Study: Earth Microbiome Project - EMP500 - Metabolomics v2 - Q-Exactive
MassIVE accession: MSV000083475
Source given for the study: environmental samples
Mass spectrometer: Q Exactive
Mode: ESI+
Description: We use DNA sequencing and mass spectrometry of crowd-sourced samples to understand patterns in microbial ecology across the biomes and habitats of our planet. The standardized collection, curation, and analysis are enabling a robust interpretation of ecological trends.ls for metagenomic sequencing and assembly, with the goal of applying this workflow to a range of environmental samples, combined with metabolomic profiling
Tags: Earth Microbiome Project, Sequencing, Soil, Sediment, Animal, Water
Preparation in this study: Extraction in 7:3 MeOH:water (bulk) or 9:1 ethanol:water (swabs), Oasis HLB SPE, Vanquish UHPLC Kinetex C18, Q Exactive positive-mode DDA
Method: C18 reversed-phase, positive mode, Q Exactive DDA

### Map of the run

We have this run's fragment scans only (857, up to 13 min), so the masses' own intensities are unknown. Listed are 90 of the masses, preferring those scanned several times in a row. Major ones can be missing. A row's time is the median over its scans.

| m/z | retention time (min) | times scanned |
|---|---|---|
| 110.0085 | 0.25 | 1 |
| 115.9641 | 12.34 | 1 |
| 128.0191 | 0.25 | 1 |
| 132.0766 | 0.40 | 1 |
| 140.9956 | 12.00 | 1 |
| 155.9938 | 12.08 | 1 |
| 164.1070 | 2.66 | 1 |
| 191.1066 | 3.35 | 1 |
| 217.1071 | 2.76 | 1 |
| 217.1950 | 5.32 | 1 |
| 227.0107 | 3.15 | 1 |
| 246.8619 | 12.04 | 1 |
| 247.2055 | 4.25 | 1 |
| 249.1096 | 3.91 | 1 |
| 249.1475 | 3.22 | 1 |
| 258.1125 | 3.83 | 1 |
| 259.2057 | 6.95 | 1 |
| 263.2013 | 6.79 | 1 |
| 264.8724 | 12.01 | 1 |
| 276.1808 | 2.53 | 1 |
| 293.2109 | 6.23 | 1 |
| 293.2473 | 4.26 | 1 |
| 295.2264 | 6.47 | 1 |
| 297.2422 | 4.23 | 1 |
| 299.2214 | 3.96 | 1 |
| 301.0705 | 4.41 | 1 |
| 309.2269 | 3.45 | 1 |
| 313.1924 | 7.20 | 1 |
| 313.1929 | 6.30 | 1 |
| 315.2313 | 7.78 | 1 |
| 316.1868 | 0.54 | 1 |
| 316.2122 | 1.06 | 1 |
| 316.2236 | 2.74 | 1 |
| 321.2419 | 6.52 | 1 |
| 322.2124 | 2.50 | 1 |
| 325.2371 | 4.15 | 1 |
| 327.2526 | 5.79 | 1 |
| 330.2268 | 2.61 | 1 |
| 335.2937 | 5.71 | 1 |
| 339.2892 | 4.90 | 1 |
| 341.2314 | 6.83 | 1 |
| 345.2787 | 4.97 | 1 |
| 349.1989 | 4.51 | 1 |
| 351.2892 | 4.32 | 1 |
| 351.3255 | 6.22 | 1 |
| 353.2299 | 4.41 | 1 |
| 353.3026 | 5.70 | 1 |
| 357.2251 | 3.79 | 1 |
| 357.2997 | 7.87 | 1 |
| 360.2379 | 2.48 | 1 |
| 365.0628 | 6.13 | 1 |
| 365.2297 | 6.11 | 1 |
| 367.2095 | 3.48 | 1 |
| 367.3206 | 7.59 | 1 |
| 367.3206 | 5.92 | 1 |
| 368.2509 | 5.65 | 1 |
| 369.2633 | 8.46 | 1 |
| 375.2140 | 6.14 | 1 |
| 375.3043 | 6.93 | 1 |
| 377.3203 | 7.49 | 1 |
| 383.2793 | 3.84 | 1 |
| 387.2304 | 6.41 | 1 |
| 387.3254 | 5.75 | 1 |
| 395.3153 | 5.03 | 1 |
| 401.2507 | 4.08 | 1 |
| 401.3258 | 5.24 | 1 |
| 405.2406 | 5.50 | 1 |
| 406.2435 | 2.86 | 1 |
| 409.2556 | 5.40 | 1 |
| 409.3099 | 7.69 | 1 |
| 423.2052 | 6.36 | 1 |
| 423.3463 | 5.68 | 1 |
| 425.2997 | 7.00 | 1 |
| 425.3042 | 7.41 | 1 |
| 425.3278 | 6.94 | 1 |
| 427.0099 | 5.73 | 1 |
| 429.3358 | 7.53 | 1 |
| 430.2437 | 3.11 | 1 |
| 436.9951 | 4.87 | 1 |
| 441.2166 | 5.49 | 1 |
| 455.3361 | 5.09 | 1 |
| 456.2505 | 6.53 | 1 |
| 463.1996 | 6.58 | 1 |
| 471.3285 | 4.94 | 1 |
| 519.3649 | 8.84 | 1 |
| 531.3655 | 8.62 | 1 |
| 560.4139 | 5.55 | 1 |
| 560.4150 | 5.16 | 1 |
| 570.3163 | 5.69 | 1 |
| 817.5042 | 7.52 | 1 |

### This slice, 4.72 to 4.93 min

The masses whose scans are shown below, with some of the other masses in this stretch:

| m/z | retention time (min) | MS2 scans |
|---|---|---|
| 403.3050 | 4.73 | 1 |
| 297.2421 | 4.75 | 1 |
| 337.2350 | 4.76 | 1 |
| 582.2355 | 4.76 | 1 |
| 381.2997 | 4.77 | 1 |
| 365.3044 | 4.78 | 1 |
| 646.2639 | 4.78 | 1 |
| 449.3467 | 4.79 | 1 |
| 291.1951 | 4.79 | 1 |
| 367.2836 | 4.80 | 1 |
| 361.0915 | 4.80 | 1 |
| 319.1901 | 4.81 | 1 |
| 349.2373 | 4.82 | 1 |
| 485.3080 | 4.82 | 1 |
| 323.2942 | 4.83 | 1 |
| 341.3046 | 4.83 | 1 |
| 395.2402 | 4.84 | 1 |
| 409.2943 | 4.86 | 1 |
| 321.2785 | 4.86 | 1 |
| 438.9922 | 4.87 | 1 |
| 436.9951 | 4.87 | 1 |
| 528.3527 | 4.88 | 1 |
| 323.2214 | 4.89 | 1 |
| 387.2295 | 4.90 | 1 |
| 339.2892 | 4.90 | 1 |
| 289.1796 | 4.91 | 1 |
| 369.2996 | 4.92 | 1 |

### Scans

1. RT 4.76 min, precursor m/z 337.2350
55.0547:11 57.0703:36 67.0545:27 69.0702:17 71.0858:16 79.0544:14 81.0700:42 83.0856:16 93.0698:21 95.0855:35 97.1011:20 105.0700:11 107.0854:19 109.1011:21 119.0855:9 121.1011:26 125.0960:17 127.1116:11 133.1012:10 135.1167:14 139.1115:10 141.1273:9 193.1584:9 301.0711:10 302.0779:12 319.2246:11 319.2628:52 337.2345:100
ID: Best ion formula, uncertain: C18H34NaO4+. This spectrum alone may not be enough to confirm it.
Annotated peaks: 55.0547 = C4H7+; 57.0703 = C4H9+; 67.0545 = C5H7+; 69.0702 = C5H9+; 71.0858 = C5H11+; 79.0544 = C6H7+; 81.0700 = C6H9+; 83.0856 = C6H11+; 93.0698 = C7H9+; 95.0855 = C7H11+; 97.1011 = C7H13+; 105.0700 = C8H9+; 107.0854 = C8H11+; 109.1011 = C8H13+; 119.0855 = C9H11+; 125.0960 = C8H13O+; 127.1116 = C8H15O+; 139.1115 = C9H15O+; 141.1273 = C9H17O+; 193.1584 = C13H21O+; 319.2246 = C18H32NaO3+ (H2O lost); 337.2345 = precursor

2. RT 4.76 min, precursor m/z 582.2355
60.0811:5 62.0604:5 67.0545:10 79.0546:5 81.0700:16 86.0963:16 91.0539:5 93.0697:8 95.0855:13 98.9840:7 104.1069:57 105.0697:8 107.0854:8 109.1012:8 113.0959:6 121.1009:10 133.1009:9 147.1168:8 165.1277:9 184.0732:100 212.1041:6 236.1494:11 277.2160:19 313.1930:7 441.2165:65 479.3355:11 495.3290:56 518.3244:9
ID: Mass differences fit C2H8NO4P to 441.2165. Small ions: 165.1277 C11H17O+, 113.0959 C7H13O+, 109.1012 C8H13+, 107.0854 C8H11+, 105.0697 C8H9+, 104.1069 C5H14NO+, 95.0855 C7H11+, 93.0697 C7H9+, 86.0963 C5H12N+, 81.0700 C6H9+, 79.0546 C6H7+, 67.0545 C5H7+, 62.0604 C2H8NO+. Commonly read as 104.1069 (choline), though other structures fit. No formula scored well. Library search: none.

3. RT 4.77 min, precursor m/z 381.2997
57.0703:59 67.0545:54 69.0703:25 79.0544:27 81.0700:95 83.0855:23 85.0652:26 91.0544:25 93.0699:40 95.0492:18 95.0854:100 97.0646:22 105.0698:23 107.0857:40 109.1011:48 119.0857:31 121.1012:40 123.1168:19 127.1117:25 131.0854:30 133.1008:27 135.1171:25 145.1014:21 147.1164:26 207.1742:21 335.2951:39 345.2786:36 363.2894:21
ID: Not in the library, but it fragments like FA 20:3;O2 offset by +42.0470 = +C3H6. Likely C23H40O4, observed as [M+H]+. Treat the relationship as a lead only.
Annotated peaks: 57.0703 = C4H9+; 67.0545 = C5H7+; 69.0703 = C5H9+; 79.0544 = C6H7+; 81.0700 = C6H9+; 83.0855 = C6H11+; 91.0544 = C7H7+; 93.0699 = C7H9+; 95.0492 = C6H7O+; 95.0854 = C7H11+; 97.0646 = C6H9O+; 105.0698 = C8H9+; 107.0857 = C8H11+; 109.1011 = C8H13+; 119.0857 = C9H11+; 345.2786 = C23H37O2+ (2 H2O lost)

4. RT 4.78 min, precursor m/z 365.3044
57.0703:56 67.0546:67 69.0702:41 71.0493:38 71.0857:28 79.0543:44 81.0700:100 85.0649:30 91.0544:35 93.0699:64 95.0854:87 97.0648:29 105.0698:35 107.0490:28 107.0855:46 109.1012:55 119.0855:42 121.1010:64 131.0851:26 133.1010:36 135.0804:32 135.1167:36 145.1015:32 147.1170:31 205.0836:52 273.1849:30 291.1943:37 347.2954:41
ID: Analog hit: FA 18:2;O | [M+H]+ | delta +68.0626 | +C5H8. Formula C23H40O3, [M+H]+. The scaffold is a hypothesis.
Annotated peaks: 57.0703 = C4H9+; 67.0546 = C5H7+; 69.0702 = C5H9+; 71.0493 = C4H7O+; 71.0857 = C5H11+; 79.0543 = C6H7+; 81.0700 = C6H9+; 85.0649 = C5H9O+; 91.0544 = C7H7+; 93.0699 = C7H9+; 95.0854 = C7H11+; 97.0648 = C6H9O+; 105.0698 = C8H9+; 107.0855 = C8H11+; 109.1012 = C8H13+; 119.0855 = C9H11+; 135.0804 = C9H11O+

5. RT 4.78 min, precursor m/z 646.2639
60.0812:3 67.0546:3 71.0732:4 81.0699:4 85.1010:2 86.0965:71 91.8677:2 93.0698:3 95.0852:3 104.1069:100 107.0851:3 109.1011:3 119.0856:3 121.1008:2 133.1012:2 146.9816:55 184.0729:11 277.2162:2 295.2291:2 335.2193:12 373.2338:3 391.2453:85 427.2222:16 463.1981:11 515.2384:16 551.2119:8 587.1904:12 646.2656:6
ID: Best ion formula, uncertain: C36H40NO10+. Another ion of the same compound would help confirm this.
Annotated peaks: 81.0699 = C6H9+; 86.0965 = C5H12N+; 104.1069 = C5H14NO+; 463.1981 = C27H29NO6+•; 587.1904 = C33H31O10+ (C3H9N lost); 646.2656 = precursor

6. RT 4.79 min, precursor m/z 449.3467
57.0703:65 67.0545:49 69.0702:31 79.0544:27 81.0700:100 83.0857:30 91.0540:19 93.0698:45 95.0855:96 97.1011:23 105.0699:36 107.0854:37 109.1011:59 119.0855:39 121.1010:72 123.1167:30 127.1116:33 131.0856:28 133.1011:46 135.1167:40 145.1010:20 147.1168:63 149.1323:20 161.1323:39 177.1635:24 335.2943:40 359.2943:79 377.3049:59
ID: Candidate ion formulas, none certain: C24H49O7+, score 0.87. Top candidate: [M+H]+ of C24H48O7. If C24H49O7+: assigned product ions: 377.3049 C24H41O3+, 359.2943 C24H39O2+, 335.2943 C22H39O2+, 177.1635 C13H21+, 149.1323 C11H17+, 127.1116 C8H15O+, 119.0855 C9H11+, 109.1011 C8H13+, 107.0854 C8H11+, 105.0699 C8H9+, 97.1011 C7H13+, 95.0855 C7H11+, 93.0698 C7H9+, 91.0540 C7H7+, 83.0857 C6H11+, 81.0700 C6H9+, 79.0544 C6H7+, 69.0702 C5H9+, 67.0545 C5H7+, 57.0703 C4H9+. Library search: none.

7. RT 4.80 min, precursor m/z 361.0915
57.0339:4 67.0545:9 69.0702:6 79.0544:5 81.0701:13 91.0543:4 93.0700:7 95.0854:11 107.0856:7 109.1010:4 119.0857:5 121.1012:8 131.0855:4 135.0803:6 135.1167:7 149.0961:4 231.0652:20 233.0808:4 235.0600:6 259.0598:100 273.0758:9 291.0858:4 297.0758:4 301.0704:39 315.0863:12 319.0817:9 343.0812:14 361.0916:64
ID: Composition C18H17O8+; not identified further.
Annotated peaks: 57.0339 = C3H5O+; 67.0545 = C5H7+; 69.0702 = C5H9+; 79.0544 = C6H7+; 81.0701 = C6H9+; 91.0543 = C7H7+; 93.0700 = C7H9+; 95.0854 = C7H11+; 107.0856 = C8H11+; 119.0857 = C9H11+; 135.0803 = C9H11O+; 149.0961 = C10H13O+; 231.0652 = C13H11O4+; 235.0600 = C12H11O5+; 259.0598 = C14H11O5+; 273.0758 = C15H13O5+ (C3H4O3 lost); 291.0858 = C15H15O6+ (C3H2O2 lost); 297.0758 = C17H13O5+ (CH2O2 + H2O lost); 301.0704 = C16H13O6+ (C2H4O2 lost); 315.0863 = C17H15O6+ (CH2O2 lost); 319.0817 = C16H15O7+ (C2H2O lost); 343.0812 = C18H15O7+ (H2O lost); 361.0916 = precursor

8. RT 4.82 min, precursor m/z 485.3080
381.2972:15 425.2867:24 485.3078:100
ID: Best ion formula, uncertain: C24H46NaO8+.
Annotated peaks: 381.2972 = C21H42NaO4+; 425.2867 = C22H42NaO6+ (C2H4O2 lost); 485.3078 = precursor

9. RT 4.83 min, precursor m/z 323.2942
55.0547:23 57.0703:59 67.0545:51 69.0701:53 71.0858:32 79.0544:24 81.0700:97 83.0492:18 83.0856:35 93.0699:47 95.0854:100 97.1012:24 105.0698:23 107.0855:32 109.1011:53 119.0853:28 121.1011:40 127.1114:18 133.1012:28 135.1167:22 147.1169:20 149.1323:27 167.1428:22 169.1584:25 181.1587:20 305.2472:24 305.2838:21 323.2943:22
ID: Composition C21H39O2+; not identified further.
Annotated peaks: 55.0547 = C4H7+; 57.0703 = C4H9+; 67.0545 = C5H7+; 69.0701 = C5H9+; 71.0858 = C5H11+; 79.0544 = C6H7+; 81.0700 = C6H9+; 83.0492 = C5H7O+; 83.0856 = C6H11+; 93.0699 = C7H9+; 95.0854 = C7H11+; 97.1012 = C7H13+; 105.0698 = C8H9+; 107.0855 = C8H11+; 109.1011 = C8H13+; 119.0853 = C9H11+; 127.1114 = C8H15O+; 149.1323 = C11H17+; 167.1428 = C11H19O+; 169.1584 = C11H21O+; 181.1587 = C12H21O+; 305.2838 = C21H37O+ (H2O lost); 323.2943 = precursor

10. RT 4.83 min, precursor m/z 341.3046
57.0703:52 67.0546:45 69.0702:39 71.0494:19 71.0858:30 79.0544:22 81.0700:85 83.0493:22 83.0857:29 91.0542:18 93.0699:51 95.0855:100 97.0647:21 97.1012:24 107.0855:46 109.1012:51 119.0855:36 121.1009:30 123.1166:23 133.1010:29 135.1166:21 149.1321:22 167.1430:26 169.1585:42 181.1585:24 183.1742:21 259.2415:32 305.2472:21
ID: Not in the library, but it fragments like FA 18:1 offset by +58.0419 = +C3H6O. Ion C21H41O3+, neutral C21H40O3. The scaffold is a hypothesis.
Annotated peaks: 57.0703 = C4H9+; 67.0546 = C5H7+; 69.0702 = C5H9+; 71.0494 = C4H7O+; 71.0858 = C5H11+; 79.0544 = C6H7+; 81.0700 = C6H9+; 83.0857 = C6H11+; 93.0699 = C7H9+; 95.0855 = C7H11+; 97.0647 = C6H9O+; 97.1012 = C7H13+; 107.0855 = C8H11+; 109.1012 = C8H13+; 119.0855 = C9H11+; 149.1321 = C11H17+; 167.1430 = C11H19O+; 169.1585 = C11H21O+; 181.1585 = C12H21O+

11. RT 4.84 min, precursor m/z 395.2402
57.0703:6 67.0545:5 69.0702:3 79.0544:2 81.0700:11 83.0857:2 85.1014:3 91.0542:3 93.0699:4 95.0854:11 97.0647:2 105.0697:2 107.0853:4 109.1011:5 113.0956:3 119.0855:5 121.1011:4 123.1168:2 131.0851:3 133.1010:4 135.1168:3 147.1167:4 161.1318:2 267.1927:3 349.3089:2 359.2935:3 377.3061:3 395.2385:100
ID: Likely formula C20H36O6 ([M+Na]+, ion C20H36NaO6+).
Annotated peaks: 57.0703 = C4H9+; 67.0545 = C5H7+; 69.0702 = C5H9+; 79.0544 = C6H7+; 81.0700 = C6H9+; 83.0857 = C6H11+; 85.1014 = C6H13+; 91.0542 = C7H7+; 93.0699 = C7H9+; 95.0854 = C7H11+; 97.0647 = C6H9O+; 105.0697 = C8H9+; 107.0853 = C8H11+; 109.1011 = C8H13+; 113.0956 = C7H13O+; 119.0855 = C9H11+; 267.1927 = C14H28NaO3+; 395.2385 = precursor

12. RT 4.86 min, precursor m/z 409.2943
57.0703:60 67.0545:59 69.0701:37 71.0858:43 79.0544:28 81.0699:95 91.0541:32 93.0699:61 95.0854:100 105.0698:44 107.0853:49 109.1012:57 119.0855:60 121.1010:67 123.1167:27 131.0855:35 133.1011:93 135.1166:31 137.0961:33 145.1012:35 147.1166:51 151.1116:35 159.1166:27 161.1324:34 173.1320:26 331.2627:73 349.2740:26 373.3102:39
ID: Composition C24H41O5+; not identified further.
Annotated peaks: 57.0703 = C4H9+; 67.0545 = C5H7+; 69.0701 = C5H9+; 71.0858 = C5H11+; 79.0544 = C6H7+; 81.0699 = C6H9+; 91.0541 = C7H7+; 93.0699 = C7H9+; 95.0854 = C7H11+; 105.0698 = C8H9+; 107.0853 = C8H11+; 109.1012 = C8H13+; 119.0855 = C9H11+; 137.0961 = C9H13O+; 151.1116 = C10H15O+; 159.1166 = C12H15+; 173.1320 = C13H17+; 331.2627 = C22H35O2+ (C2H6O3 lost); 349.2740 = C22H37O3+ (C2H4O2 lost)

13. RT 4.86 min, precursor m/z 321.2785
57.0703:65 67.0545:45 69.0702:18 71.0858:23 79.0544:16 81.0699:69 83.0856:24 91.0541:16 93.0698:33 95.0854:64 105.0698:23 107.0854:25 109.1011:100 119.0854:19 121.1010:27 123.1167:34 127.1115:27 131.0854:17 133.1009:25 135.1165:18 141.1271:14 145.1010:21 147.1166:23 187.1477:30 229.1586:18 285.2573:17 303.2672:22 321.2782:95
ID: Composition C21H37O2+; not identified further.
Annotated peaks: 57.0703 = C4H9+; 67.0545 = C5H7+; 69.0702 = C5H9+; 71.0858 = C5H11+; 79.0544 = C6H7+; 81.0699 = C6H9+; 83.0856 = C6H11+; 91.0541 = C7H7+; 93.0698 = C7H9+; 95.0854 = C7H11+; 105.0698 = C8H9+; 107.0854 = C8H11+; 109.1011 = C8H13+; 119.0854 = C9H11+; 127.1115 = C8H15O+; 141.1271 = C9H17O+; 285.2573 = C21H33+ (2 H2O lost); 303.2672 = C21H35O+ (H2O lost); 321.2782 = precursor

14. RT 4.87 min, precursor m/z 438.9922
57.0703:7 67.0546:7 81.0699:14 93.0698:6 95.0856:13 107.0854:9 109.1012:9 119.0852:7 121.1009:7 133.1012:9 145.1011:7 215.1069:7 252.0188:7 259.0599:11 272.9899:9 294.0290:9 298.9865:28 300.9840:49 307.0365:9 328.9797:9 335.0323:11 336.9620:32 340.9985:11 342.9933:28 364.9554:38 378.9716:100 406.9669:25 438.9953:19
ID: Mass differences fit CH4O to 406.9669, C2H4O2 to 378.9716. Small ions: 119.0852 C9H11+, 109.1012 C8H13+, 107.0854 C8H11+, 95.0856 C7H11+, 93.0698 C7H9+, 81.0699 C6H9+, 67.0546 C5H7+, 57.0703 C4H9+. No formula scored well. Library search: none.

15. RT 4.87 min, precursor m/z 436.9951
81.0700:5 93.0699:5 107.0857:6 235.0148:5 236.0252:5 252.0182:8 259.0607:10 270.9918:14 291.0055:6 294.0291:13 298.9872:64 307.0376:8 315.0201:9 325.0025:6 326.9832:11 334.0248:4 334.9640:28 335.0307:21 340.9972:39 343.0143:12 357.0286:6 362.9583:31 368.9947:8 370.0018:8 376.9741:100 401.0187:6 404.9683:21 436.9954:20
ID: Mass differences fit CH4O to 404.9683, C2H4O2 to 376.9741. Small ions: 107.0857 C8H11+. Candidate ion formulas, none certain: C9H11N4NaO13P+, score 0.37. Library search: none.

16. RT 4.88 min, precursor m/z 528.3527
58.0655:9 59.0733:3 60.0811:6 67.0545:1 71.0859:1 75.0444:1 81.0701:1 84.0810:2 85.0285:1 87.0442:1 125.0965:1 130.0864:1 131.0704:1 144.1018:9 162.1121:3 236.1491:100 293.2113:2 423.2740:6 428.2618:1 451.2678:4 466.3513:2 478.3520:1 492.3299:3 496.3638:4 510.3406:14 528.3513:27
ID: Tentatively the lipid LDGTS 18:3;O2 (C28H49NO8, [M+H]+).
Annotated peaks: 58.0655 = C3H8N+; 60.0811 = C3H10N+; 144.1018 = C7H14NO2+; 236.1491 = C10H22NO5+; 423.2740 = C24H39O6+; 451.2678 = C25H39O7+; 510.3406 = C28H48NO7+ (H2O lost); 528.3513 = precursor

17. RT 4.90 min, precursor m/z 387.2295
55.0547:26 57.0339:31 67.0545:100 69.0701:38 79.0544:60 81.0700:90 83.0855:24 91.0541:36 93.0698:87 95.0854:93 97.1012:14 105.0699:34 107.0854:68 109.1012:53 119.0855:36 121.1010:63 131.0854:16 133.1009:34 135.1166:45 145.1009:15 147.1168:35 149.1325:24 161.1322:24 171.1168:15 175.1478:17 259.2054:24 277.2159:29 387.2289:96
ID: Level 4: C22H36O3 | [M+K]+.
Annotated peaks: 55.0547 = C4H7+; 57.0339 = C3H5O+; 67.0545 = C5H7+; 69.0701 = C5H9+; 79.0544 = C6H7+; 81.0700 = C6H9+; 83.0855 = C6H11+; 91.0541 = C7H7+; 93.0698 = C7H9+; 95.0854 = C7H11+; 97.1012 = C7H13+; 105.0699 = C8H9+; 107.0854 = C8H11+; 109.1012 = C8H13+; 119.0855 = C9H11+; 149.1325 = C11H17+; 171.1168 = C13H15+; 175.1478 = C13H19+; 259.2054 = C18H27O+; 277.2159 = C18H29O2+; 387.2289 = precursor

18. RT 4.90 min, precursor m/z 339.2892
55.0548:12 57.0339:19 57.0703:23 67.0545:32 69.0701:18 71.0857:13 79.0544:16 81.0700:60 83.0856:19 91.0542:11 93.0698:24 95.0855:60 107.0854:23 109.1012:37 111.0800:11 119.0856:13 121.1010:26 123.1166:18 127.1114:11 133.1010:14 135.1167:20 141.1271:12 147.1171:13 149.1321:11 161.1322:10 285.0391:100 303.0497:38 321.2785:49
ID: Composition C21H39O3+; not identified further.
Annotated peaks: 55.0548 = C4H7+; 57.0339 = C3H5O+; 57.0703 = C4H9+; 67.0545 = C5H7+; 69.0701 = C5H9+; 71.0857 = C5H11+; 79.0544 = C6H7+; 81.0700 = C6H9+; 83.0856 = C6H11+; 91.0542 = C7H7+; 93.0698 = C7H9+; 95.0855 = C7H11+; 107.0854 = C8H11+; 109.1012 = C8H13+; 111.0800 = C7H11O+; 119.0856 = C9H11+; 127.1114 = C8H15O+; 141.1271 = C9H17O+; 149.1321 = C11H17+; 321.2785 = C21H37O2+ (H2O lost)

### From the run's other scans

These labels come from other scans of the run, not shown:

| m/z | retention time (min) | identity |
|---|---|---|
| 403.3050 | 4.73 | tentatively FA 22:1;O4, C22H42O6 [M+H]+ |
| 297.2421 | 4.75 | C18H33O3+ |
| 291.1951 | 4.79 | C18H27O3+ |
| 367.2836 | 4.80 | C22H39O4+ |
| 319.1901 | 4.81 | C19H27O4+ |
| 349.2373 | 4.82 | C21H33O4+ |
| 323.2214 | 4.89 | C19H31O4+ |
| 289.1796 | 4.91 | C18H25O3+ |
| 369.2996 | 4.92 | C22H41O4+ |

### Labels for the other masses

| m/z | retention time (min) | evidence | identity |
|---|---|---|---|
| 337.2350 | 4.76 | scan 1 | tentatively C18H34NaO4+ |
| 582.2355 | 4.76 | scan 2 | no label |
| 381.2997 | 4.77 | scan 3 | probably C23H40O4 [M+H]+ |
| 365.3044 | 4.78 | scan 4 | probably C23H40O3 [M+H]+ |
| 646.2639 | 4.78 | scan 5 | tentatively C36H40NO10+ |
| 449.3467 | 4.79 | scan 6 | no label |
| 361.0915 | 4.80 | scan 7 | C18H17O8+ |
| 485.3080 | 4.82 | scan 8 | tentatively C24H46NaO8+ |
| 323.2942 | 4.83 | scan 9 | C21H39O2+ |
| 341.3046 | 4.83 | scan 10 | C21H41O3+ |
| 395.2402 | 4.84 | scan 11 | probably C20H36O6 [M+Na]+ |
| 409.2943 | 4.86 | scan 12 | C24H41O5+ |
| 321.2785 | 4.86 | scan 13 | C21H37O2+ |
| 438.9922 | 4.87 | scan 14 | no label |
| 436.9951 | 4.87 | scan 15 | no label |
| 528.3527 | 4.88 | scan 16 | tentatively LDGTS 18:3;O2, C28H49NO8 [M+H]+ |
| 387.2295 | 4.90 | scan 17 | probably C22H36O3 [M+K]+ |
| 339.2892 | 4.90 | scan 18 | C21H39O3+ |